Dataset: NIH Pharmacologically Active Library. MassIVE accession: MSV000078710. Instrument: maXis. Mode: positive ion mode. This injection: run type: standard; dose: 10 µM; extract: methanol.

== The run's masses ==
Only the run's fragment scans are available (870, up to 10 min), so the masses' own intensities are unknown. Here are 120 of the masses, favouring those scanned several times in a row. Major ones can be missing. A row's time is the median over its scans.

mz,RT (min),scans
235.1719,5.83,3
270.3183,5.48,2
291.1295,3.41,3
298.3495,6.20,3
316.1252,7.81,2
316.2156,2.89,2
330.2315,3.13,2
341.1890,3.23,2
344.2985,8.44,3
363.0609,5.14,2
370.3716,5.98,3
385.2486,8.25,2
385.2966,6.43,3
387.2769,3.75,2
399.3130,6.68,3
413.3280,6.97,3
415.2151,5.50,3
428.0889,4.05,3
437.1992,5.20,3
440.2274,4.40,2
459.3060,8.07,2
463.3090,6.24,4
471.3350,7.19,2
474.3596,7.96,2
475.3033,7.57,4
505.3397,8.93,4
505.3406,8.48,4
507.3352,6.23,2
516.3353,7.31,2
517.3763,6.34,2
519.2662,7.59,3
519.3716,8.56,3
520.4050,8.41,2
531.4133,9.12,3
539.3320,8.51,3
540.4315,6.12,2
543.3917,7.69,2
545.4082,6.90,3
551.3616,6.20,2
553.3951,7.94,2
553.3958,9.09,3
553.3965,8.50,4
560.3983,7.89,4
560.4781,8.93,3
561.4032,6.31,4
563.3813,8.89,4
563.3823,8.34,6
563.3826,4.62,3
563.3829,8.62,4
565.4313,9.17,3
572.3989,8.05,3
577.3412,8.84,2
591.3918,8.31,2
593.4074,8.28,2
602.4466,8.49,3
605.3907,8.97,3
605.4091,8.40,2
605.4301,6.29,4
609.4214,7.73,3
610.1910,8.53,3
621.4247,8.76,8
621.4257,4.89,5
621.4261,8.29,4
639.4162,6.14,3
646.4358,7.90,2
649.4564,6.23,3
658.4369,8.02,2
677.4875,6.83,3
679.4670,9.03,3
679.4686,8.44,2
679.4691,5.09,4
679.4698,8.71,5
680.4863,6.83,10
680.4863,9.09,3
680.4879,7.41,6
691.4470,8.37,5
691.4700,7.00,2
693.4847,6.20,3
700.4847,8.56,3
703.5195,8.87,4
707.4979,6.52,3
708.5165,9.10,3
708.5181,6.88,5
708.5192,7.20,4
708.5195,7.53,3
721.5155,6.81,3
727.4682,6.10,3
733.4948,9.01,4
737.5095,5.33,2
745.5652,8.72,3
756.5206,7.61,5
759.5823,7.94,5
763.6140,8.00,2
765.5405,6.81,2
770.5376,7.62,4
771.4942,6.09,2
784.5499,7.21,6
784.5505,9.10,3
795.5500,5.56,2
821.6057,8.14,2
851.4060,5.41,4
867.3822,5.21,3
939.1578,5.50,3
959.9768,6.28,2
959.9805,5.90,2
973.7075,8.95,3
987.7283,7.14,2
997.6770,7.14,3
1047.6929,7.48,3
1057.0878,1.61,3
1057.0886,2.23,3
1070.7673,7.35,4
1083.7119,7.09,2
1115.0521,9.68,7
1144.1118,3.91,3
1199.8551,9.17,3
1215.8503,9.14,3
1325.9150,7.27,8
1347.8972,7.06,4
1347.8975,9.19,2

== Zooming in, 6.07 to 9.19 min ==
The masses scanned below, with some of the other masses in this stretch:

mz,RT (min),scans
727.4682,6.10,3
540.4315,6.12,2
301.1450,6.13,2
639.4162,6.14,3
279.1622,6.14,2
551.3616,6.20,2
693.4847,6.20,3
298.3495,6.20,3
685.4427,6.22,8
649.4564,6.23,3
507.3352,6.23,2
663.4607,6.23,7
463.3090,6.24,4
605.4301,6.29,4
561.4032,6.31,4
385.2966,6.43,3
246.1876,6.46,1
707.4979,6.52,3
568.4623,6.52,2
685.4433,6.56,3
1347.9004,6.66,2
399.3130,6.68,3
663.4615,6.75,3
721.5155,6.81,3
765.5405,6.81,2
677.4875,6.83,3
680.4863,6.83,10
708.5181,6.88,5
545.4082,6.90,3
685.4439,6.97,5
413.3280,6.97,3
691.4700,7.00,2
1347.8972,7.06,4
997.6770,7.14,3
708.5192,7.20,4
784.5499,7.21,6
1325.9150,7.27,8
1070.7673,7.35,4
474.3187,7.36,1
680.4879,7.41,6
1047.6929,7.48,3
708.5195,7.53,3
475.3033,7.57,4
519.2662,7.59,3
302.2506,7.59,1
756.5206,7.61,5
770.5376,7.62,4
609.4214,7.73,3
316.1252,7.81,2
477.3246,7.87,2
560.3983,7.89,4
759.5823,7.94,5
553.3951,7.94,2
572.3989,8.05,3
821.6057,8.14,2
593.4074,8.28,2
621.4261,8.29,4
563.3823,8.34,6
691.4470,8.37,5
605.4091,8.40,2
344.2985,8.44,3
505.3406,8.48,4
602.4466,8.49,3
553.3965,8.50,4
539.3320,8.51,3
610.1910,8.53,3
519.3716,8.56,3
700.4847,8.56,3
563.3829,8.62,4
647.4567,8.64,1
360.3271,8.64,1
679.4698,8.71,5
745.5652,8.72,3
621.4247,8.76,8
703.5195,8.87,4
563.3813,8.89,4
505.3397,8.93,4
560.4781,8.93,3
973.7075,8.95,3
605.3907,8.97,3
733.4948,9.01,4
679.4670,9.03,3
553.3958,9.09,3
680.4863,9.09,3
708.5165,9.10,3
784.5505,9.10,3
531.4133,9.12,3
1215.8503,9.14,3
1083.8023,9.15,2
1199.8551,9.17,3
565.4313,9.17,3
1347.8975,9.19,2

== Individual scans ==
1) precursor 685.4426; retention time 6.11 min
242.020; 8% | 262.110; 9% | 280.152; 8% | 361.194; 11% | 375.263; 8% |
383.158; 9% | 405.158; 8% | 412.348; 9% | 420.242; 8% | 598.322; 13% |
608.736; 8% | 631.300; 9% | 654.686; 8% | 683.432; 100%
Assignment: Tentative composition C42H63NaO4P+. This ion alone may not settle the call.

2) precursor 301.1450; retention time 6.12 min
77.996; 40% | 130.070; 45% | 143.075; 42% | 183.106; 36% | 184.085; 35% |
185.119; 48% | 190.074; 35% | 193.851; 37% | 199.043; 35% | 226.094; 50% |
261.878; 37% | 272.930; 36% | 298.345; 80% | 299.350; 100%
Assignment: Tentative composition C16H22NaO4+. This ion alone may not settle the call. Much of the strong signal is not assigned to this ion.

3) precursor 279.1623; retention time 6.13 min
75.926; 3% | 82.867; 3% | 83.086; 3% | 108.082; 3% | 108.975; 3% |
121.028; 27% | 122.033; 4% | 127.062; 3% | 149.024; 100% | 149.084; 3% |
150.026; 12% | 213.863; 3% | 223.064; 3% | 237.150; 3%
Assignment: Likely formula C16H22O4 ([M+H]+, ion C16H23O4+). This scan alone may not settle the call. (p = 0.73).
Candidates for C16H22O4 [M+H]+, with the chance of each:
  Dibutyl phthalate, CCCCOC(=O)c1ccccc1C(=O)OCCCC, p=0.19
  Diisobutyl phthalate, CC(C)COC(=O)c1ccccc1C(=O)OCC(C)C, p=0.03
  Butyl isobutyl phthalate, CCCCOC(=O)c1ccccc1C(=O)OCC(C)C, p=0.03
  none of these, p=0.75
Peak assignments:
  121.028 C7H5O2+
  149.024 C8H5O3+

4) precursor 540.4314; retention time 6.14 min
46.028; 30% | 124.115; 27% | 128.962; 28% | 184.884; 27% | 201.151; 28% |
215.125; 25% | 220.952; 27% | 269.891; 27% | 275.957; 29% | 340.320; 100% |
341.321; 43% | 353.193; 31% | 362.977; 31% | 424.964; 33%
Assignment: Tentative composition C31H58NO6+. This scan alone may not settle the call. Much of the strong signal is not assigned to this ion.

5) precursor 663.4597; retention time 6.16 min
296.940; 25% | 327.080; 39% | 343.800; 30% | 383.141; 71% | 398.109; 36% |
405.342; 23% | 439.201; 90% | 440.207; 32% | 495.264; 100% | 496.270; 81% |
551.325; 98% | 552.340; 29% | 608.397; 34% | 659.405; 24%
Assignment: Tentative composition C42H64O4P+. (p = 0.57).
Candidates for C42H63O4P [M+H]+, with the chance of each:
  Tris(2,4-di-tert-butylphenyl)phosphate, CC(C)(C)c1ccc(OP(=O)(Oc2ccc(C(C)(C)C)cc2C(C)(C)C)Oc2ccc(C(C)(C)C)cc2C(C)(C)C)c(C(C)(C)C)c1, p=0.15
  none of these, p=0.85
Peak assignments:
  383.141 C22H24O4P+
  439.201 C26H32O4P+
  495.264 C30H40O4P+
  551.325 C34H48O4P+

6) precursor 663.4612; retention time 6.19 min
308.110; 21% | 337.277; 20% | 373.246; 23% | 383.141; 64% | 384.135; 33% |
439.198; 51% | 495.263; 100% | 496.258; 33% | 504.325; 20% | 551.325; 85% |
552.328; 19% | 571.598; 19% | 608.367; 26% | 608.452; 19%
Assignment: Composition C42H64O4P+; not identified further. This scan alone may not settle the call.

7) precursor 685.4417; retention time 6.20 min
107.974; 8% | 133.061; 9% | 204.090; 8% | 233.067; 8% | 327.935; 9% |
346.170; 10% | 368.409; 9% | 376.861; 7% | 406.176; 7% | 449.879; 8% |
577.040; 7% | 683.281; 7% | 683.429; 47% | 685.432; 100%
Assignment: Tentative composition C42H63NaO4P+. This ion alone may not settle the call.

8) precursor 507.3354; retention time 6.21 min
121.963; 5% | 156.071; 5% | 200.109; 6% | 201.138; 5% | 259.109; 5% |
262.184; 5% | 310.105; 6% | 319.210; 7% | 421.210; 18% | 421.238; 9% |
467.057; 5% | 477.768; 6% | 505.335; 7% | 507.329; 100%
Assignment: Tentative composition C29H47O7+. This scan alone may not settle the call.

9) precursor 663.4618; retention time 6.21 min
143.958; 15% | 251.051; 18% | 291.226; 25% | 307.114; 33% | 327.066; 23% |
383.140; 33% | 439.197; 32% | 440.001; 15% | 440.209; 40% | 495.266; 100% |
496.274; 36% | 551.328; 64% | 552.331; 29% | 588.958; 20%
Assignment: Tentative composition C42H64O4P+. This scan alone may not settle the call. (p = 0.89).
Candidates for C42H63O4P [M+H]+, with the chance of each:
  Tris(2,4-di-tert-butylphenyl)phosphate, CC(C)(C)c1ccc(OP(=O)(Oc2ccc(C(C)(C)C)cc2C(C)(C)C)Oc2ccc(C(C)(C)C)cc2C(C)(C)C)c(C(C)(C)C)c1, p=0.26
  tris(2,6-ditert-butylphenyl) phosphate, CC(C)(C)c1cccc(C(C)(C)C)c1OP(=O)(Oc1c(C(C)(C)C)cccc1C(C)(C)C)Oc1c(C(C)(C)C)cccc1C(C)(C)C, p=0.05
  tris(2,5-ditert-butylphenyl) phosphate, CC(C)(C)c1ccc(C(C)(C)C)c(OP(=O)(Oc2cc(C(C)(C)C)ccc2C(C)(C)C)Oc2cc(C(C)(C)C)ccc2C(C)(C)C)c1, p=0.04
  tris(2,3-ditert-butylphenyl) phosphate, CC(C)(C)c1cccc(OP(=O)(Oc2cccc(C(C)(C)C)c2C(C)(C)C)Oc2cccc(C(C)(C)C)c2C(C)(C)C)c1C(C)(C)C, p=0.03
  CC(C)(C)c1cc(OP(=O)(Oc2ccc(C(C)(C)C)cc2C(C)(C)C)Oc2ccc(C(C)(C)C)cc2C(C)(C)C)cc(C(C)(C)C)c1, p=0.03
  none of these, p=0.59
Peak assignments:
  307.114 C23H15O+
  383.140 C22H24O4P+
  495.266 C30H40O4P+
  551.328 C34H48O4P+

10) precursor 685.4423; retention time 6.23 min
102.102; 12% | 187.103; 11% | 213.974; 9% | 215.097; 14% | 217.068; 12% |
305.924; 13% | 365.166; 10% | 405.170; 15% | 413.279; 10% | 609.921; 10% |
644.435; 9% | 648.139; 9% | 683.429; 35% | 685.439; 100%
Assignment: Tentative composition C42H63NaO4P+. This ion alone may not settle the call.

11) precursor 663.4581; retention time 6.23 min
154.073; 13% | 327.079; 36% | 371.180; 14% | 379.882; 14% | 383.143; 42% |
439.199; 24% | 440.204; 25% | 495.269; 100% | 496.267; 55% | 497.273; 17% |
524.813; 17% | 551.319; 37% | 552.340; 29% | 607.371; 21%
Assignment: Composition C42H64O4P+; not identified further. This scan alone may not settle the call.

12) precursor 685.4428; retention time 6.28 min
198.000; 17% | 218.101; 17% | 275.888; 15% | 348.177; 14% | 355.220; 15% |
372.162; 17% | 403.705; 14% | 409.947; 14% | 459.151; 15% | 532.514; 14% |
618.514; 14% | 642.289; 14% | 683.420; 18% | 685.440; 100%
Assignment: Tentative composition C42H63NaO4P+. This ion alone may not settle the call. Much of the strong signal is not assigned to this ion.

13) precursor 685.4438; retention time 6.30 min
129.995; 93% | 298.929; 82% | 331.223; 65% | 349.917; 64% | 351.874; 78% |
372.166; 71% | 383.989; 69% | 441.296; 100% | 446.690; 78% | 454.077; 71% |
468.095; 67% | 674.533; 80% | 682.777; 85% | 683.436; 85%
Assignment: Tentative composition C42H63NaO4P+. This ion alone may not settle the call.

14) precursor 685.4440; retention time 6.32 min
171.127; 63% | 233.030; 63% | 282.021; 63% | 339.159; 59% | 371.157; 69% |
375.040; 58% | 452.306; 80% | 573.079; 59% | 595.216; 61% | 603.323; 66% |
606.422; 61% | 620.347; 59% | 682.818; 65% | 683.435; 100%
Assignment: Tentative composition C42H63NaO4P+. This ion alone may not settle the call.

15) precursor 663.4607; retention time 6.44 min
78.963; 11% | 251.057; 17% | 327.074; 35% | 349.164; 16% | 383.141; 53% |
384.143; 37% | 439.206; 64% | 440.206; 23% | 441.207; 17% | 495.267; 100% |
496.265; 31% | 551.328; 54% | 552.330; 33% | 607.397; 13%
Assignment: Likely Tris(2,4-di-tert-butylphenyl)phosphate, CC(C)(C)c1ccc(OP(=O)(Oc2ccc(C(C)(C)C)cc2C(C)(C)C)Oc2ccc(C(C)(C)C)cc2C(C)(C)C)c(C(C)(C)C)c1 (C42H63O4P, [M+H]+). (p = 0.79). Likely class: Organic phosphoric acids and derivatives.
Candidates for C42H63O4P [M+H]+, with the chance of each:
  Tris(2,4-di-tert-butylphenyl)phosphate, CC(C)(C)c1ccc(OP(=O)(Oc2ccc(C(C)(C)C)cc2C(C)(C)C)Oc2ccc(C(C)(C)C)cc2C(C)(C)C)c(C(C)(C)C)c1, p=0.79
  none of these, p=0.21
Peak assignments:
  327.074 C18H16O4P+
  383.141 C22H24O4P+
  439.206 C26H32O4P+
  495.267 C30H40O4P+
  551.328 C34H48O4P+

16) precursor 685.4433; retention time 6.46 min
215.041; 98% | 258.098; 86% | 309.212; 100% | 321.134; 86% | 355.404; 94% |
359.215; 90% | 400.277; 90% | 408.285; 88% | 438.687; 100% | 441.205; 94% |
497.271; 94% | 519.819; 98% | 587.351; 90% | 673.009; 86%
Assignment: Tentative composition C42H63NaO4P+. This ion alone may not settle the call.

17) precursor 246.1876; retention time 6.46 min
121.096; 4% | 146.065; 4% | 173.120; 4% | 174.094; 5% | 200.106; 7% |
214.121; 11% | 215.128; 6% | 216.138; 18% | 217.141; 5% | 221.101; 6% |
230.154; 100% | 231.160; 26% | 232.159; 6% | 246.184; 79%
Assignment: Likely formula C16H23NO ([M+H]+, ion C16H24NO+). (p = 0.90).
Candidates for C16H23NO [M+H]+, with the chance of each:
  5,7-ditert-butyl-2-methyl-1,3-benzoxazole, Cc1nc2cc(C(C)(C)C)cc(C(C)(C)C)c2o1, p=0.33
  6,8-ditert-butyl-2H-pyrano[2,3-c]pyridine, CC(C)(C)c1cc2c(c(C(C)(C)C)n1)OCC=C2, p=0.04
  none of these, p=0.63
Peak assignments:
  216.138 C14H18NO+ (C2H6 lost)
  230.154 C15H20NO+ (CH4 lost)
  246.184 C16H24NO+ precursor

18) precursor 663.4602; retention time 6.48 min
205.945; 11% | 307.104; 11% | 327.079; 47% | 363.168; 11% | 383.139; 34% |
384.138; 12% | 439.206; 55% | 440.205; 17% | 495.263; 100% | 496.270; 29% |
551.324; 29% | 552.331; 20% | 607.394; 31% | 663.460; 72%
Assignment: Tentative composition C42H64O4P+. (p = 0.87).
Candidates for C42H63O4P [M+H]+, with the chance of each:
  Tris(2,4-di-tert-butylphenyl)phosphate, CC(C)(C)c1ccc(OP(=O)(Oc2ccc(C(C)(C)C)cc2C(C)(C)C)Oc2ccc(C(C)(C)C)cc2C(C)(C)C)c(C(C)(C)C)c1, p=0.34
  tris(2,5-ditert-butylphenyl) phosphate, CC(C)(C)c1ccc(C(C)(C)C)c(OP(=O)(Oc2cc(C(C)(C)C)ccc2C(C)(C)C)Oc2cc(C(C)(C)C)ccc2C(C)(C)C)c1, p=0.04
  CC(C)(C)c1cc(OP(=O)(Oc2ccc(C(C)(C)C)cc2C(C)(C)C)Oc2ccc(C(C)(C)C)cc2C(C)(C)C)cc(C(C)(C)C)c1, p=0.03
  none of these, p=0.59
Peak assignments:
  363.168 C20H28O4P+
  383.139 C22H24O4P+
  439.206 C26H32O4P+
  495.263 C30H40O4P+
  551.324 C34H48O4P+
  607.394 C38H56O4P+ (C4H8 lost)
  663.460 C42H64O4P+ precursor

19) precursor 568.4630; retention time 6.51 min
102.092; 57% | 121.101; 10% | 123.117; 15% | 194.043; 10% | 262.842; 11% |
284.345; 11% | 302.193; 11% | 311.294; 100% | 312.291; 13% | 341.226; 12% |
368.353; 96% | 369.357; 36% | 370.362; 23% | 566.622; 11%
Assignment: Tentative composition C33H62NO6+. This scan alone may not settle the call. (p = 0.72).
Candidates for C33H61NO6 [M+H]+, with the chance of each:
  CCCCCCCCCCCCCCCCCC(=O)OCCN1C(C)(C)CC(OC(=O)CCC(=O)O)CC1(C)C (in silico), p=0.14
  none of these, p=0.86
Peak assignments:
  102.092 C5H12NO+
  121.101 C9H13+
  123.117 C9H15+
  194.043 C9H8NO4+
  302.193 C15H28NO5+
  311.294 C20H39O2+
  312.291 C19H38NO2+
  368.353 C23H46NO2+

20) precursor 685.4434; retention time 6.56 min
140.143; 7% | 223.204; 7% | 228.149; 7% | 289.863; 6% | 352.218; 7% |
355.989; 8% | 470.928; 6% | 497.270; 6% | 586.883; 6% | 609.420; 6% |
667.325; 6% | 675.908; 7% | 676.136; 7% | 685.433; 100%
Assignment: Tentative composition C42H63NaO4P+. This ion alone may not settle the call.

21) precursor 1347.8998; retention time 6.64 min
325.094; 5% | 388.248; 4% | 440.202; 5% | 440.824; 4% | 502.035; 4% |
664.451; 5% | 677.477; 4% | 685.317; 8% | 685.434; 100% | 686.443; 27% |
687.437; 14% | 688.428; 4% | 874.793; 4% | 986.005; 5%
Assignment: Tentative composition C84H126NaO8P2+. This ion alone may not settle the call. Much of the strong signal is not assigned to this ion.

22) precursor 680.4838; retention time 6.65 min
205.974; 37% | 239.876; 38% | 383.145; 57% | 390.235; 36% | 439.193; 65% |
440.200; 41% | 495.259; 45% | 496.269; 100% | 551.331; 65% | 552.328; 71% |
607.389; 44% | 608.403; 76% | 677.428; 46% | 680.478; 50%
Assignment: Tentative composition C42H67NO4P+. This ion alone may not settle the call.

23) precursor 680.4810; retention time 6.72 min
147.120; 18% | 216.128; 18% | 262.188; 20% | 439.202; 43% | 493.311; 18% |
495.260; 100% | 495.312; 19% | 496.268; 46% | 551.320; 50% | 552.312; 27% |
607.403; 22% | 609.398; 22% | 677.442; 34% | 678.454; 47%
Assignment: Tentative composition C42H67NO4P+. This ion alone may not settle the call.

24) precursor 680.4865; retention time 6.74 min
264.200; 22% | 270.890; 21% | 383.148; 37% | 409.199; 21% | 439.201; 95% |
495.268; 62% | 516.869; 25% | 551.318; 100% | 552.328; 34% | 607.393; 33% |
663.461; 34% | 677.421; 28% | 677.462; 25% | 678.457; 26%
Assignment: Tentative composition C42H67NO4P+. This ion alone may not settle the call.

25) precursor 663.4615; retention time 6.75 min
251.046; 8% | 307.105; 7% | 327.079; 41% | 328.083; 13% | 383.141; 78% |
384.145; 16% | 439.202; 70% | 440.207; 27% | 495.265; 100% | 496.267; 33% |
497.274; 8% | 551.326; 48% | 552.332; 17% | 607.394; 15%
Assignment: Likely Tris(2,4-di-tert-butylphenyl)phosphate, CC(C)(C)c1ccc(OP(=O)(Oc2ccc(C(C)(C)C)cc2C(C)(C)C)Oc2ccc(C(C)(C)C)cc2C(C)(C)C)c(C(C)(C)C)c1 (C42H63O4P, [M+H]+). (p = 0.81). Likely class: Organic phosphoric acids and derivatives.
Candidates for C42H63O4P [M+H]+, with the chance of each:
  Tris(2,4-di-tert-butylphenyl)phosphate, CC(C)(C)c1ccc(OP(=O)(Oc2ccc(C(C)(C)C)cc2C(C)(C)C)Oc2ccc(C(C)(C)C)cc2C(C)(C)C)c(C(C)(C)C)c1, p=0.81
  none of these, p=0.19
Peak assignments:
  383.141 C22H24O4P+
  439.202 C26H32O4P+
  495.265 C30H40O4P+
  551.326 C34H48O4P+
  607.394 C38H56O4P+ (C4H8 lost)

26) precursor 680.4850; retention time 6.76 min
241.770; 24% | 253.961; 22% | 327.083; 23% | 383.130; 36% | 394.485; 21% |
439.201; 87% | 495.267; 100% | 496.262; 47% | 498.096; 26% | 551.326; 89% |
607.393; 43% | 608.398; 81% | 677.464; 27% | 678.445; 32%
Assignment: Tentative composition C42H67NO4P+. This ion alone may not settle the call. (p = 0.83).
Peak assignments:
  439.201 C26H32O4P+
  495.267 C30H40O4P+
  496.262 C29H39NO4P+
  551.326 C34H48O4P+
  607.393 C38H56O4P+ (C4H11N lost)

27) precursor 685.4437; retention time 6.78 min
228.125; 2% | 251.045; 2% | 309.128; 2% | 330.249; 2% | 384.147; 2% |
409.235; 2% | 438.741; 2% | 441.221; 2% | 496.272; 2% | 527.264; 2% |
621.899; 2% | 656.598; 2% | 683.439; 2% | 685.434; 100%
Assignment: Tentative composition C42H63NaO4P+. This ion alone may not settle the call.

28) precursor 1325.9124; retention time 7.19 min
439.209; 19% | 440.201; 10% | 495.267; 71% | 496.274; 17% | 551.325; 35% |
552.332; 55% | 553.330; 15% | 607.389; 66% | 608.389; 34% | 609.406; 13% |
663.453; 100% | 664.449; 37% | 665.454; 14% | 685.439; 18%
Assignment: Tentative composition C84H127O8P2+. This ion alone may not settle the call. Much of the strong signal is not assigned to this ion.

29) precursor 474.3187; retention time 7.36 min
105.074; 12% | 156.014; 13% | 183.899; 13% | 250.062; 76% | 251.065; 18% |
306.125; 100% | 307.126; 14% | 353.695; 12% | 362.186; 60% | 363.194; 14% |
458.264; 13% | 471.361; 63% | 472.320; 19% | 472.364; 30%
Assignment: Tentative composition C28H45NO3P+. This scan alone may not settle the call. (p = 0.56).
Peak assignments:
  306.125 C16H21NO3P+
  362.186 C20H29NO3P+

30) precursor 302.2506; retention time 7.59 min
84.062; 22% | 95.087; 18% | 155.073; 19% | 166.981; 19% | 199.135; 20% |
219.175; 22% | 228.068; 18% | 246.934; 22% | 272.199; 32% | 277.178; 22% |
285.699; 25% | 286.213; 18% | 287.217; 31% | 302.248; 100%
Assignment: Tentative composition C20H32NO+. This scan alone may not settle the call. Much of the strong signal is not assigned to this ion.

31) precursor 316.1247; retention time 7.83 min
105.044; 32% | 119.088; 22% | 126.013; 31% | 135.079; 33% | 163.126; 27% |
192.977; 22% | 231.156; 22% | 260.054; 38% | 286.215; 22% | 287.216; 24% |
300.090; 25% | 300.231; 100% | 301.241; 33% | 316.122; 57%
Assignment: Tentative composition C17H19ClN3O+. This scan alone may not settle the call.

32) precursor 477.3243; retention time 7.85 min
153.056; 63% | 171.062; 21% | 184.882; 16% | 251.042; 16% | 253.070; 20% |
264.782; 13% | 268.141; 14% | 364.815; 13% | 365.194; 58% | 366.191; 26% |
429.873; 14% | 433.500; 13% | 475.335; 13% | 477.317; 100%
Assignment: Tentative composition C26H46NaO6+. This scan alone may not settle the call.

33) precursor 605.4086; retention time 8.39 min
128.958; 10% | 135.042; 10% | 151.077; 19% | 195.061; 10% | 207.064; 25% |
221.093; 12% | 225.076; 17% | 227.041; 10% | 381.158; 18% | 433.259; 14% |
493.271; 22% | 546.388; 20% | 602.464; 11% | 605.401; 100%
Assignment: Tentative composition C33H58NaO8+. This ion alone may not settle the call.

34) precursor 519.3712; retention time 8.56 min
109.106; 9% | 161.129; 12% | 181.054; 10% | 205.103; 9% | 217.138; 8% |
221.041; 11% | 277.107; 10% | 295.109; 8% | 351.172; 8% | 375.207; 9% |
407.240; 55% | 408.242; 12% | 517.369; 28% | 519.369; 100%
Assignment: Tentative composition C29H52NaO6+. This scan alone may not settle the call.

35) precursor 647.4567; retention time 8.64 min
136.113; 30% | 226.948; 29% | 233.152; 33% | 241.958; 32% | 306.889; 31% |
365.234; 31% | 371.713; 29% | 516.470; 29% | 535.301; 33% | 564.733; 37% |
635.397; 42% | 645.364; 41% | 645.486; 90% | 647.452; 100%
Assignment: Tentative composition C42H64O3P+. This scan alone may not settle the call. Much of the strong signal is not assigned to this ion.

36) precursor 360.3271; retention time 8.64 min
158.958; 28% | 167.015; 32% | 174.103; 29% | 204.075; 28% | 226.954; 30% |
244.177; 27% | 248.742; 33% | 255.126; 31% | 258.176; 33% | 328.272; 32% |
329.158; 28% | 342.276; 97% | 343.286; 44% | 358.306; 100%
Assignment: Tentative composition C22H43NNaO+. This ion alone may not settle the call. Much of the strong signal is not assigned to this ion.

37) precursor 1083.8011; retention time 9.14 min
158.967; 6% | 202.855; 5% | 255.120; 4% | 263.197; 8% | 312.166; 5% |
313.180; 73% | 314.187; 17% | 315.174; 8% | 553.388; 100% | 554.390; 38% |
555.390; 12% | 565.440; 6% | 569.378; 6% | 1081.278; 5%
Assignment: Tentative composition C60H116NaO10S2+. This ion alone may not settle the call. Much of the strong signal is not assigned to this ion.

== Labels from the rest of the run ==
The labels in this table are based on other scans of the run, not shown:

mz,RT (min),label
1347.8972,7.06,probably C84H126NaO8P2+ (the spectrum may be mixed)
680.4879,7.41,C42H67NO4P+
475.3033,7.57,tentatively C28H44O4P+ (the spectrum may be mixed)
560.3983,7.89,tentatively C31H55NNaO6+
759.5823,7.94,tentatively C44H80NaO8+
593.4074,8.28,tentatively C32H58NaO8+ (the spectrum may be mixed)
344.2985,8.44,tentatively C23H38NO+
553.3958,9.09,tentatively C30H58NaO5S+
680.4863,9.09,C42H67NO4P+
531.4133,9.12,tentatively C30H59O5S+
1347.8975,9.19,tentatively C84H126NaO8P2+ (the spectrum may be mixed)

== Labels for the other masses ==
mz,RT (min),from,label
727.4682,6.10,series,"probably an ethoxylated polymer, one of a series 44.026 Da apart in neutral mass"
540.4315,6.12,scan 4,tentatively C31H58NO6+ (the spectrum may be mixed)
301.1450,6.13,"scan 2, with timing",probably [M+Na]+ of the molecule that gives 279.1622 (C16H22O4)
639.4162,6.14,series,"probably an ethoxylated polymer, one of a series 44.026 Da apart in neutral mass"
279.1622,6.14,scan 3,probably C16H22O4 [M+H]+
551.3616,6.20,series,"probably an ethoxylated polymer, one of a series 44.026 Da apart in neutral mass"
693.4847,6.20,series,"probably an ethoxylated polymer, one of a series 44.026 Da apart in neutral mass"
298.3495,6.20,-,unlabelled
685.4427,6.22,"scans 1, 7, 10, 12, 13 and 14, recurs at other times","tentatively C42H63NaO4P+ (perhaps background, or a peak's tail)"
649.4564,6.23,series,"probably an ethoxylated polymer, one of a series 44.026 Da apart in neutral mass"
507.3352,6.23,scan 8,"tentatively C29H47O7+, in a PEG-type series, so probably a contaminant"
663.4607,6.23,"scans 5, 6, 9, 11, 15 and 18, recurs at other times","likely Tris(2,4-di-tert-butylphenyl)phosphate, C42H63O4P [M+H]+, usually a lab contaminant (perhaps background, or a peak's tail)"
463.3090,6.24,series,"probably an ethoxylated polymer, one of a series 44.026 Da apart in neutral mass"
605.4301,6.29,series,"probably an ethoxylated polymer, one of a series 44.026 Da apart in neutral mass"
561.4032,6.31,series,"probably an ethoxylated polymer, one of a series 44.026 Da apart in neutral mass"
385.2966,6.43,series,"probably an ethoxylated polymer, one of a series 44.026 Da apart in neutral mass"
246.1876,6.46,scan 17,probably C16H23NO [M+H]+
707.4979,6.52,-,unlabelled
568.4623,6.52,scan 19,tentatively C33H62NO6+
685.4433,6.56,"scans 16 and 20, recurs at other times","tentatively C42H63NaO4P+ (perhaps background, or a peak's tail)"
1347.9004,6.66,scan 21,tentatively C84H126NaO8P2+ (the spectrum may be mixed)
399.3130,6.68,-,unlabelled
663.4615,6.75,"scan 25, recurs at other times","likely Tris(2,4-di-tert-butylphenyl)phosphate, C42H63O4P [M+H]+, usually a lab contaminant (perhaps background, or a peak's tail)"
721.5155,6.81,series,"probably an ethoxylated polymer, one of a series 44.026 Da apart in neutral mass"
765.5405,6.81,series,"probably an ethoxylated polymer, one of a series 44.026 Da apart in neutral mass"
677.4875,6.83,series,"probably an ethoxylated polymer, one of a series 44.026 Da apart in neutral mass"
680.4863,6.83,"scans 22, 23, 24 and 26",tentatively C42H67NO4P+
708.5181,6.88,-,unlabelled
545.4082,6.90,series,"probably an ethoxylated polymer, one of a series 44.026 Da apart in neutral mass"
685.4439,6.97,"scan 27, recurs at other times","tentatively C42H63NaO4P+ (perhaps background, or a peak's tail)"
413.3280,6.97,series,"probably an ethoxylated polymer, one of a series 44.026 Da apart in neutral mass"
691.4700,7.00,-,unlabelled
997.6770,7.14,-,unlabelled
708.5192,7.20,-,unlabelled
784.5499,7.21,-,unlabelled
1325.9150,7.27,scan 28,tentatively C84H127O8P2+ (the spectrum may be mixed)
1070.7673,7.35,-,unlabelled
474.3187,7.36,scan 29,tentatively C28H45NO3P+
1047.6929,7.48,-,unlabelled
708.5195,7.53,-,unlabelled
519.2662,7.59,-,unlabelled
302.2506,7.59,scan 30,tentatively C20H32NO+ (the spectrum may be mixed)
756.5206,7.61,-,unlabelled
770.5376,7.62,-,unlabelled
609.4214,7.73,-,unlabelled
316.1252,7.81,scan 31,tentatively C17H19ClN3O+
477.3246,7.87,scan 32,tentatively C26H46NaO6+
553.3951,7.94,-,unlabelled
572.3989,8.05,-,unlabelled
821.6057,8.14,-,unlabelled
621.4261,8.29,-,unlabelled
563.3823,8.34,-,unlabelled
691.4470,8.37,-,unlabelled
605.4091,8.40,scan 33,tentatively C33H58NaO8+
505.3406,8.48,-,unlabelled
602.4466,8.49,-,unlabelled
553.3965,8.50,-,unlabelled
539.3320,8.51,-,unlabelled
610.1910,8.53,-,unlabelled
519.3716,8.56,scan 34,tentatively C29H52NaO6+
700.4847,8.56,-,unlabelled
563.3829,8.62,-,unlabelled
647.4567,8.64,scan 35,tentatively C42H64O3P+ (the spectrum may be mixed)
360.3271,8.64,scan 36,tentatively C22H43NNaO+ (the spectrum may be mixed)
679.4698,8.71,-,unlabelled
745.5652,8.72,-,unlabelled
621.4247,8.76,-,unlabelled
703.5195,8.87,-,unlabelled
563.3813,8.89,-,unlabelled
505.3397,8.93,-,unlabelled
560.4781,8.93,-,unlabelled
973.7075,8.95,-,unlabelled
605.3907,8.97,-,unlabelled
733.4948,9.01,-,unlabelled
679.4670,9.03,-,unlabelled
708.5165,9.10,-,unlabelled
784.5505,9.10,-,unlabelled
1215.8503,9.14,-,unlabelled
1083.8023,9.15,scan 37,tentatively C60H116NaO10S2+ (the spectrum may be mixed)
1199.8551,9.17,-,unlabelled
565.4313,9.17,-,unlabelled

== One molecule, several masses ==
- At 6.14 min, 2 masses probably come from one molecule, C16H22O4: 279.1622 [M+H]+ and 301.1450 [M+Na]+.